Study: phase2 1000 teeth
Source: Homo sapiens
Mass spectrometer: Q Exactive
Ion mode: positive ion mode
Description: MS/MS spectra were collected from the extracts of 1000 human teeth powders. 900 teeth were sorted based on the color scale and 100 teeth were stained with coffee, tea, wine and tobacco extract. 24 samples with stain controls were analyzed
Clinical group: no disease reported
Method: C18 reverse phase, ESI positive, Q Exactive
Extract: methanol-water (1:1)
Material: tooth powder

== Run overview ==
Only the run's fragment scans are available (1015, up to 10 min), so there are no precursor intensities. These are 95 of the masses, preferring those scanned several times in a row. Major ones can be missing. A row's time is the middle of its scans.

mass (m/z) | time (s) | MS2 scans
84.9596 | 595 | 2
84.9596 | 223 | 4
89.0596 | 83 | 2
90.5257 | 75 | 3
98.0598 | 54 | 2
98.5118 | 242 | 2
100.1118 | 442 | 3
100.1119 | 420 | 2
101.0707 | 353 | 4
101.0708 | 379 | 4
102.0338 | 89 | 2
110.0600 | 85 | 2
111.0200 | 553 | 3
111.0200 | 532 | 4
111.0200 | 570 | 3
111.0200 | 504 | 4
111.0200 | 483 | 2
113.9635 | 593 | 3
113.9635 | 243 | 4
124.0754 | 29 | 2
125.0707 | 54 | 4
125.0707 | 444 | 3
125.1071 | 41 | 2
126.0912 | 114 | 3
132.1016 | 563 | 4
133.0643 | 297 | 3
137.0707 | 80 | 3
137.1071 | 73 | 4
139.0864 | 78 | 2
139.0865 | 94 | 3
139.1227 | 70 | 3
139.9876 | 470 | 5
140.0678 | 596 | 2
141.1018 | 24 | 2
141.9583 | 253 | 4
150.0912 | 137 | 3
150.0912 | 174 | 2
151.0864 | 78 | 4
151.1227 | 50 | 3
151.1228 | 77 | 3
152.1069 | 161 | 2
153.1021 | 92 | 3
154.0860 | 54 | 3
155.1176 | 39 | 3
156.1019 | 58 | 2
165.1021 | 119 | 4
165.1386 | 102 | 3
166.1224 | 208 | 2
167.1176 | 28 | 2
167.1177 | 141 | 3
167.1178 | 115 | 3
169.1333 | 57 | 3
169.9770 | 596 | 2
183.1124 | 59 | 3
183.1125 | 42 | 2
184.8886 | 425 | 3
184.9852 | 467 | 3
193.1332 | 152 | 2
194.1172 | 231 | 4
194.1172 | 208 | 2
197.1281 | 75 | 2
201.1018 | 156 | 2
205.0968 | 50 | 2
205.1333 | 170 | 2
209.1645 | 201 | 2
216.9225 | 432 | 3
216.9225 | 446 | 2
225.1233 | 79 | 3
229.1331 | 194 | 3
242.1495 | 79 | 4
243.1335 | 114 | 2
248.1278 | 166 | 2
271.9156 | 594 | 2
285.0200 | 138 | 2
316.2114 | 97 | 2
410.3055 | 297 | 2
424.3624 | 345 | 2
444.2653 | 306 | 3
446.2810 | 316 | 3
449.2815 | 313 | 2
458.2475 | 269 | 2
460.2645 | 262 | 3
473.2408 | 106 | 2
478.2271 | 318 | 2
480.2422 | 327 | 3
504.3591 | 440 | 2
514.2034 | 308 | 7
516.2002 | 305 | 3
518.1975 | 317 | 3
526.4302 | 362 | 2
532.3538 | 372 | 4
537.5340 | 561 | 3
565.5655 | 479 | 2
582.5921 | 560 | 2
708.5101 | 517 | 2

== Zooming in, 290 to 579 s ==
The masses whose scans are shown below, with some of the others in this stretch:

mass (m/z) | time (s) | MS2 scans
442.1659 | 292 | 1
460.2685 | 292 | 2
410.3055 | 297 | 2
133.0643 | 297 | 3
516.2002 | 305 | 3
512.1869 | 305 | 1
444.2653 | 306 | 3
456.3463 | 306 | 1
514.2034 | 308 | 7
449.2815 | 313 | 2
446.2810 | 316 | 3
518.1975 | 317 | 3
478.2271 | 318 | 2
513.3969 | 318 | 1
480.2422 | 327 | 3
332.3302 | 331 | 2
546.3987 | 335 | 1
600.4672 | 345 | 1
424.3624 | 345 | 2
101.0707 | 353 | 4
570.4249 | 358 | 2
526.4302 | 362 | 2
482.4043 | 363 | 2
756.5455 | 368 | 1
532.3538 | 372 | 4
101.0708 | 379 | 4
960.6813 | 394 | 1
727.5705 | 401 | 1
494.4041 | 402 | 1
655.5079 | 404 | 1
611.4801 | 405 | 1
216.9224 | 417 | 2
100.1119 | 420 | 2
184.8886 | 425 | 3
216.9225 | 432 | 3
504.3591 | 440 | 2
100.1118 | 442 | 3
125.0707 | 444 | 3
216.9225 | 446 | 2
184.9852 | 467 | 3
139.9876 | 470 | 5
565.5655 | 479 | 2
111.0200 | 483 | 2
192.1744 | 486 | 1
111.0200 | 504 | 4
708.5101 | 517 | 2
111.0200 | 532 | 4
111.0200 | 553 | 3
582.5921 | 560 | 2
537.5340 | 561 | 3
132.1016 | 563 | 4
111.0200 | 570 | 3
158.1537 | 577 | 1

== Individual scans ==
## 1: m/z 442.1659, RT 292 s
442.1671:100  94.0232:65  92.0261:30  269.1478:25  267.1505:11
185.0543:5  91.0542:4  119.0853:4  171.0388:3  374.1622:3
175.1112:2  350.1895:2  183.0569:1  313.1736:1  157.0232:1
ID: Low-mass fragments fit 119.0853 C9H11+, 91.0542 C7H7+.

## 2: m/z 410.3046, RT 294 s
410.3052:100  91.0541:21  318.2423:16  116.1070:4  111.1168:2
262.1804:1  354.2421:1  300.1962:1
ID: The ion is C27H40NO2+.
Peak formulas, by exact mass:
  91.0541 = C7H7+
  111.1168 = C8H15+
  116.1070 = C6H14NO+
  262.1804 = C16H24NO2+
  318.2423 = C20H32NO2+ loss of C7H8
  354.2421 = C23H32NO2+ loss of C4H8
  410.3052 = C27H40NO2+ precursor

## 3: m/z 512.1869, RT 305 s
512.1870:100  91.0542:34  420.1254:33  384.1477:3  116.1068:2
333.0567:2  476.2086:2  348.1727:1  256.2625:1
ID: Low-mass fragments fit 116.1068 C6H14NO+, 91.0542 C7H7+. Commonly read as 91.0542 (benzyl or tropylium), though other structures fit. Formula candidates: C23H34N3O6S2+, score 0.12.

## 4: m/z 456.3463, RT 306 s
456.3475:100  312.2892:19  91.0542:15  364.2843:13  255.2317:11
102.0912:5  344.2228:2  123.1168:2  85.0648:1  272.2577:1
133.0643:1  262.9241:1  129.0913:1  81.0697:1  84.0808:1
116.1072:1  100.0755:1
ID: Ion C29H46NO3+, likely [M]+ of C29H46NO3; structure open.
Structure candidates for C29H46NO3 [M]+, most likely first:
  0.21 CC(C)(C)CC(C)(C)c1ccc(OCCOCCOCC[N+](C)(C)Cc2ccccc2)cc1 (in silico)
  0.79 other
Peak formulas, by exact mass:
  85.0648 = C5H9O+
  91.0542 = C7H7+
  102.0912 = C5H12NO+
  123.1168 = C9H15+
  133.0643 = C9H9O+
  255.2317 = C16H31O2+
  272.2577 = C16H34NO2+
  312.2892 = C19H38NO2+
  344.2228 = C21H30NO3+
  364.2843 = C22H38NO3+ loss of C7H8
  456.3475 = C29H46NO3+ precursor

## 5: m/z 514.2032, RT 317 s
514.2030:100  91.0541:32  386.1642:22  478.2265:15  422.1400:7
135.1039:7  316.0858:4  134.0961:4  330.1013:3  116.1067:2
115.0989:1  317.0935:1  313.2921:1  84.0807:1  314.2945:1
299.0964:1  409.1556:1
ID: The ion is C25H33NNaO9+. This ion alone may not settle the call.
Peak formulas, by exact mass:
  91.0541 = C7H7+
  116.1067 = C6H14NO+
  134.0961 = C9H12N+
  135.1039 = C9H13N+•
  422.1400 = C18H25NNaO9+ loss of C7H8
  514.2030 = C25H33NNaO9+ precursor

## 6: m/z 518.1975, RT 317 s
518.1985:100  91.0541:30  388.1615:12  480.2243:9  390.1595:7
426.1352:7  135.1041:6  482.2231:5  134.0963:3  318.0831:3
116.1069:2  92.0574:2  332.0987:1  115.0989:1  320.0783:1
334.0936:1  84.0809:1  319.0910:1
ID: Low-mass fragments fit 134.0963 C9H12N+, 116.1069 C6H14NO+, 91.0541 C7H7+. Commonly read as 91.0541 (benzyl or tropylium), though other structures fit.

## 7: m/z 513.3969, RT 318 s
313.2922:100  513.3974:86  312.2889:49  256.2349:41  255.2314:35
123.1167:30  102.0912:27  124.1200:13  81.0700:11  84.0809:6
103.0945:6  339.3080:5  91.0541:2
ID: Tentative composition C29H54NO6+. The selected precursor is its M+1 isotope peak.

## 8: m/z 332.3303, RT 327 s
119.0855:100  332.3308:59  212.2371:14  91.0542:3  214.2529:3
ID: The ion is C23H42N+. Class: Benzene and substituted derivatives.
Peak formulas, by exact mass:
  119.0855 = C9H11+
  212.2371 = C14H30N+
  332.3308 = C23H42N+ precursor

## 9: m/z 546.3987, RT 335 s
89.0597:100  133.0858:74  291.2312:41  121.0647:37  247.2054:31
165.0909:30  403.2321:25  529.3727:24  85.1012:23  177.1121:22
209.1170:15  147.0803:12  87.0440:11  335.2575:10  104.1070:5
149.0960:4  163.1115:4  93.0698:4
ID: The ion is C29H56NO8+. Class: Benzene and substituted derivatives.
Peak formulas, by exact mass:
  85.1012 = C6H13+
  87.0440 = C4H7O2+
  93.0698 = C7H9+
  121.0647 = C8H9O+
  147.0803 = C10H11O+
  149.0960 = C10H13O+
  163.1115 = C11H15O+
  165.0909 = C10H13O2+
  209.1170 = C12H17O3+
  247.2054 = C17H27O+
  291.2312 = C19H31O2+
  403.2321 = C20H35O8+
  529.3727 = C29H53O8+ loss of NH3

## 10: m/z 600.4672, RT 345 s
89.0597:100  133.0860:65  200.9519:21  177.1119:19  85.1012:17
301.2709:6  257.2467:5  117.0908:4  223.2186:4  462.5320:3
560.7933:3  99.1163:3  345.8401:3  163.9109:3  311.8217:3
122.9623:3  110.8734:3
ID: Formula C30H62O10, ion [M+NH4]+. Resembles Polidocanol (OCCOCCOCCOCCOCCOCCOCCOCCOCCOCCCCCCCCCCCC) but not peak for peak; possibly an isomer. Branching and double-bond position are not determined by this spectrum. Class: Organic oxygen compounds / Organooxygen compounds.
Peak formulas, by exact mass:
  85.1012 = C6H13+
  89.0597 = C4H9O2+
  117.0908 = C6H13O2+
  133.0860 = C6H13O3+
  177.1119 = C8H17O4+
  257.2467 = C16H33O2+

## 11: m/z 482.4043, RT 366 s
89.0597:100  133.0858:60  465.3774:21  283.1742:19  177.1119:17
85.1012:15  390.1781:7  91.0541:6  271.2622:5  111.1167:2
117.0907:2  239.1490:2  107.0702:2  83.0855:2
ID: Ion C25H56NO7+, likely [M+NH4]+ of C25H52O7; structure open. Class: Organooxygen compounds.
Peak formulas, by exact mass:
  85.1012 = C6H13+
  91.0541 = C7H7+
  283.1742 = C12H27O7+
  465.3774 = C25H53O7+ loss of NH3

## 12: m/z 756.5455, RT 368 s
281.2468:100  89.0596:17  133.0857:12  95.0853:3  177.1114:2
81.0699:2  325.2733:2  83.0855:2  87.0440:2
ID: Ion C38H78NO13+, likely [M+NH4]+ of C38H74O13; structure open.
Structure candidates for C38H74O13 [M+NH4]+, most likely first:
  0.10 CCCCCCC=CCCCCCCCC(=O)OCCOCCOCCOCCOCCOCCOCCOCCOCCOCCOCCO (in silico)
  0.03 CCCCCCC(O)CC=CCCCCCCCC(=O)OCCOCCOCCOCCOCCOCCOCCOCCOCCOCCO (in silico)
  0.87 other
Peak formulas, by exact mass:
  89.0596 = C4H9O2+
  133.0857 = C6H13O3+
  281.2468 = C18H33O2+

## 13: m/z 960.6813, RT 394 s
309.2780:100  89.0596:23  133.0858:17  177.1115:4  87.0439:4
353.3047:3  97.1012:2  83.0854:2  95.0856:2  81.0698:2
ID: Low-mass fragments fit 133.0858 C6H13O3+, 89.0596 C4H9O2+. Commonly read as 133.0858 (polyethylene glycol unit), 89.0596 (polyethylene glycol unit), though other structures fit.

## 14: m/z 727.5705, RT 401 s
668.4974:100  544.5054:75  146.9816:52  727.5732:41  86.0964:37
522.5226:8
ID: Ion C39H81N2NaO6P+, likely [M+Na]+ of C39H81N2O6P; structure open.
Peak formulas, by exact mass:
  86.0964 = C5H12N+
  146.9816 = C2H5NaO4P+
  522.5226 = C34H68NO2+
  544.5054 = C34H67NNaO2+
  668.4974 = C36H72NNaO6P+ loss of C3H9N
  727.5732 = C39H81N2NaO6P+ precursor

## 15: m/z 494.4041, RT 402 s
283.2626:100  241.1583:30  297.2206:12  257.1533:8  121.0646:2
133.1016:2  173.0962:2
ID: The ion is C26H56NO7+. This scan alone may not settle the call. Much of the strong signal is not assigned to this ion.

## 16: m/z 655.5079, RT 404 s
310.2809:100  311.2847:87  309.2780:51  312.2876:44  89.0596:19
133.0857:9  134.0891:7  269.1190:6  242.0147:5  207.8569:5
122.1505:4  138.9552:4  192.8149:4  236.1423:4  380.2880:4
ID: Low-mass fragments fit 133.0857 C6H13O3+, 89.0596 C4H9O2+. Commonly read as 89.0596 (polyethylene glycol unit), though other structures fit.

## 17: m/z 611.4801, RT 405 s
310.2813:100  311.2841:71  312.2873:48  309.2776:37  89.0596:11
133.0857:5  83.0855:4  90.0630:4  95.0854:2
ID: Low-mass fragments fit 133.0857 C6H13O3+, 89.0596 C4H9O2+.

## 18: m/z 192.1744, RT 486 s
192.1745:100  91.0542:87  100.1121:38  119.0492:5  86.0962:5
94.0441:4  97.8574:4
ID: Tentatively Benzyl-triethylammonium, CC[N+](CC)(CC)Cc1ccccc1 or a related isomer (C13H22N, [M]+). Class: Benzene and substituted derivatives.
Structure candidates for C13H22N [M]+, most likely first:
  0.37 Benzyl-triethylammonium, CC[N+](CC)(CC)Cc1ccccc1
  0.63 other
Peak formulas, by exact mass:
  86.0962 = C5H12N+
  91.0542 = C7H7+
  100.1121 = C6H14N+ loss of C7H8
  192.1745 = C13H22N+ precursor

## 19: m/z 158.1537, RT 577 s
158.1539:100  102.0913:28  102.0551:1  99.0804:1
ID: Ion C9H20NO+, likely [M+H]+ of C9H19NO; structure open.
Peak formulas, by exact mass:
  99.0804 = C6H11O+ loss of C3H9N
  102.0913 = C5H12NO+ loss of C4H8
  158.1539 = C9H20NO+ precursor

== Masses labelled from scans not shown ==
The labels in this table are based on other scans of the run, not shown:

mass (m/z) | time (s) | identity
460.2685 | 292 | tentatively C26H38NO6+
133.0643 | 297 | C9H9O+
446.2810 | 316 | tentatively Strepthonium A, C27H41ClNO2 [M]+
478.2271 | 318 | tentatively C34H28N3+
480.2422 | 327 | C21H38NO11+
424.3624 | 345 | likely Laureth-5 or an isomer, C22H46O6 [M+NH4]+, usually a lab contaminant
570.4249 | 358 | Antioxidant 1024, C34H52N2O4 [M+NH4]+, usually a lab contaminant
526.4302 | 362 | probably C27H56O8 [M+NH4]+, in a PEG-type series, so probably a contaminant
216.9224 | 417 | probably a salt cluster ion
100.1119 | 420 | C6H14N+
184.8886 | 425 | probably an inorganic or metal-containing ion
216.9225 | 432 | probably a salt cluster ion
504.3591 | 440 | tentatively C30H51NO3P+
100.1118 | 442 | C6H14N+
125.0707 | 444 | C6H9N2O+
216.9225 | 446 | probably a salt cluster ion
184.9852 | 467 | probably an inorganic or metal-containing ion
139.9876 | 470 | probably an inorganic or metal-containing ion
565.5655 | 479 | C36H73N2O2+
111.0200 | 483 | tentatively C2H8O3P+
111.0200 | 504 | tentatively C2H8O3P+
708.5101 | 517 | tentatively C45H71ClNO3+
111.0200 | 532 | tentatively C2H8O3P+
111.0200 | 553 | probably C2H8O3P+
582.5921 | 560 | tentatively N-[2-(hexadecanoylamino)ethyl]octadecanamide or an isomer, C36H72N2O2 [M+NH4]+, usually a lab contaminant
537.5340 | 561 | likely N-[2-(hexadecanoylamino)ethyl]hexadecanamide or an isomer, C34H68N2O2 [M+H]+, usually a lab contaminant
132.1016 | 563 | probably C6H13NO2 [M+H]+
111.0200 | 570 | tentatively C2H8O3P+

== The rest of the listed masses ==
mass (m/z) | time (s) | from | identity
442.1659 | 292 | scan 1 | no label
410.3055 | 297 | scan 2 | C27H40NO2+
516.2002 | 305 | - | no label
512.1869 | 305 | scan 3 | no label
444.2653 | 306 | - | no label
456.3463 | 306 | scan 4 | probably C29H46NO3 [M]+
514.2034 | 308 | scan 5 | probably C25H33NNaO9+
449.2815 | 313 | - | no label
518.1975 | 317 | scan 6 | no label
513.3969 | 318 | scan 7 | perhaps an isotope peak of C29H54NO6+
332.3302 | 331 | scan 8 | C23H42N+
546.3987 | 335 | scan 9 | C29H56NO8+, in a PEG-type series, so probably a contaminant
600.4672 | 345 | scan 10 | tentatively Polidocanol or an isomer, C30H62O10 [M+NH4]+, usually a lab contaminant
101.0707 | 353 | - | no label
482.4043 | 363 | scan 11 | probably C25H52O7 [M+NH4]+, in a PEG-type series, so probably a contaminant
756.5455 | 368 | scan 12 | probably C38H74O13 [M+NH4]+
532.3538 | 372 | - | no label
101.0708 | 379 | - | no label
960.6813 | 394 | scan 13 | no label
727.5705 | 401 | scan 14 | probably C39H81N2O6P [M+Na]+
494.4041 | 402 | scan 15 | probably C26H56NO7+ (the spectrum may be mixed)
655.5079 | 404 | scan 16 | no label
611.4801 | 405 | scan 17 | no label
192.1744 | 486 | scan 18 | tentatively Benzyl-triethylammonium or an isomer, C13H22N [M]+, usually a lab contaminant
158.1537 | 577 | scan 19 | probably C9H19NO [M+H]+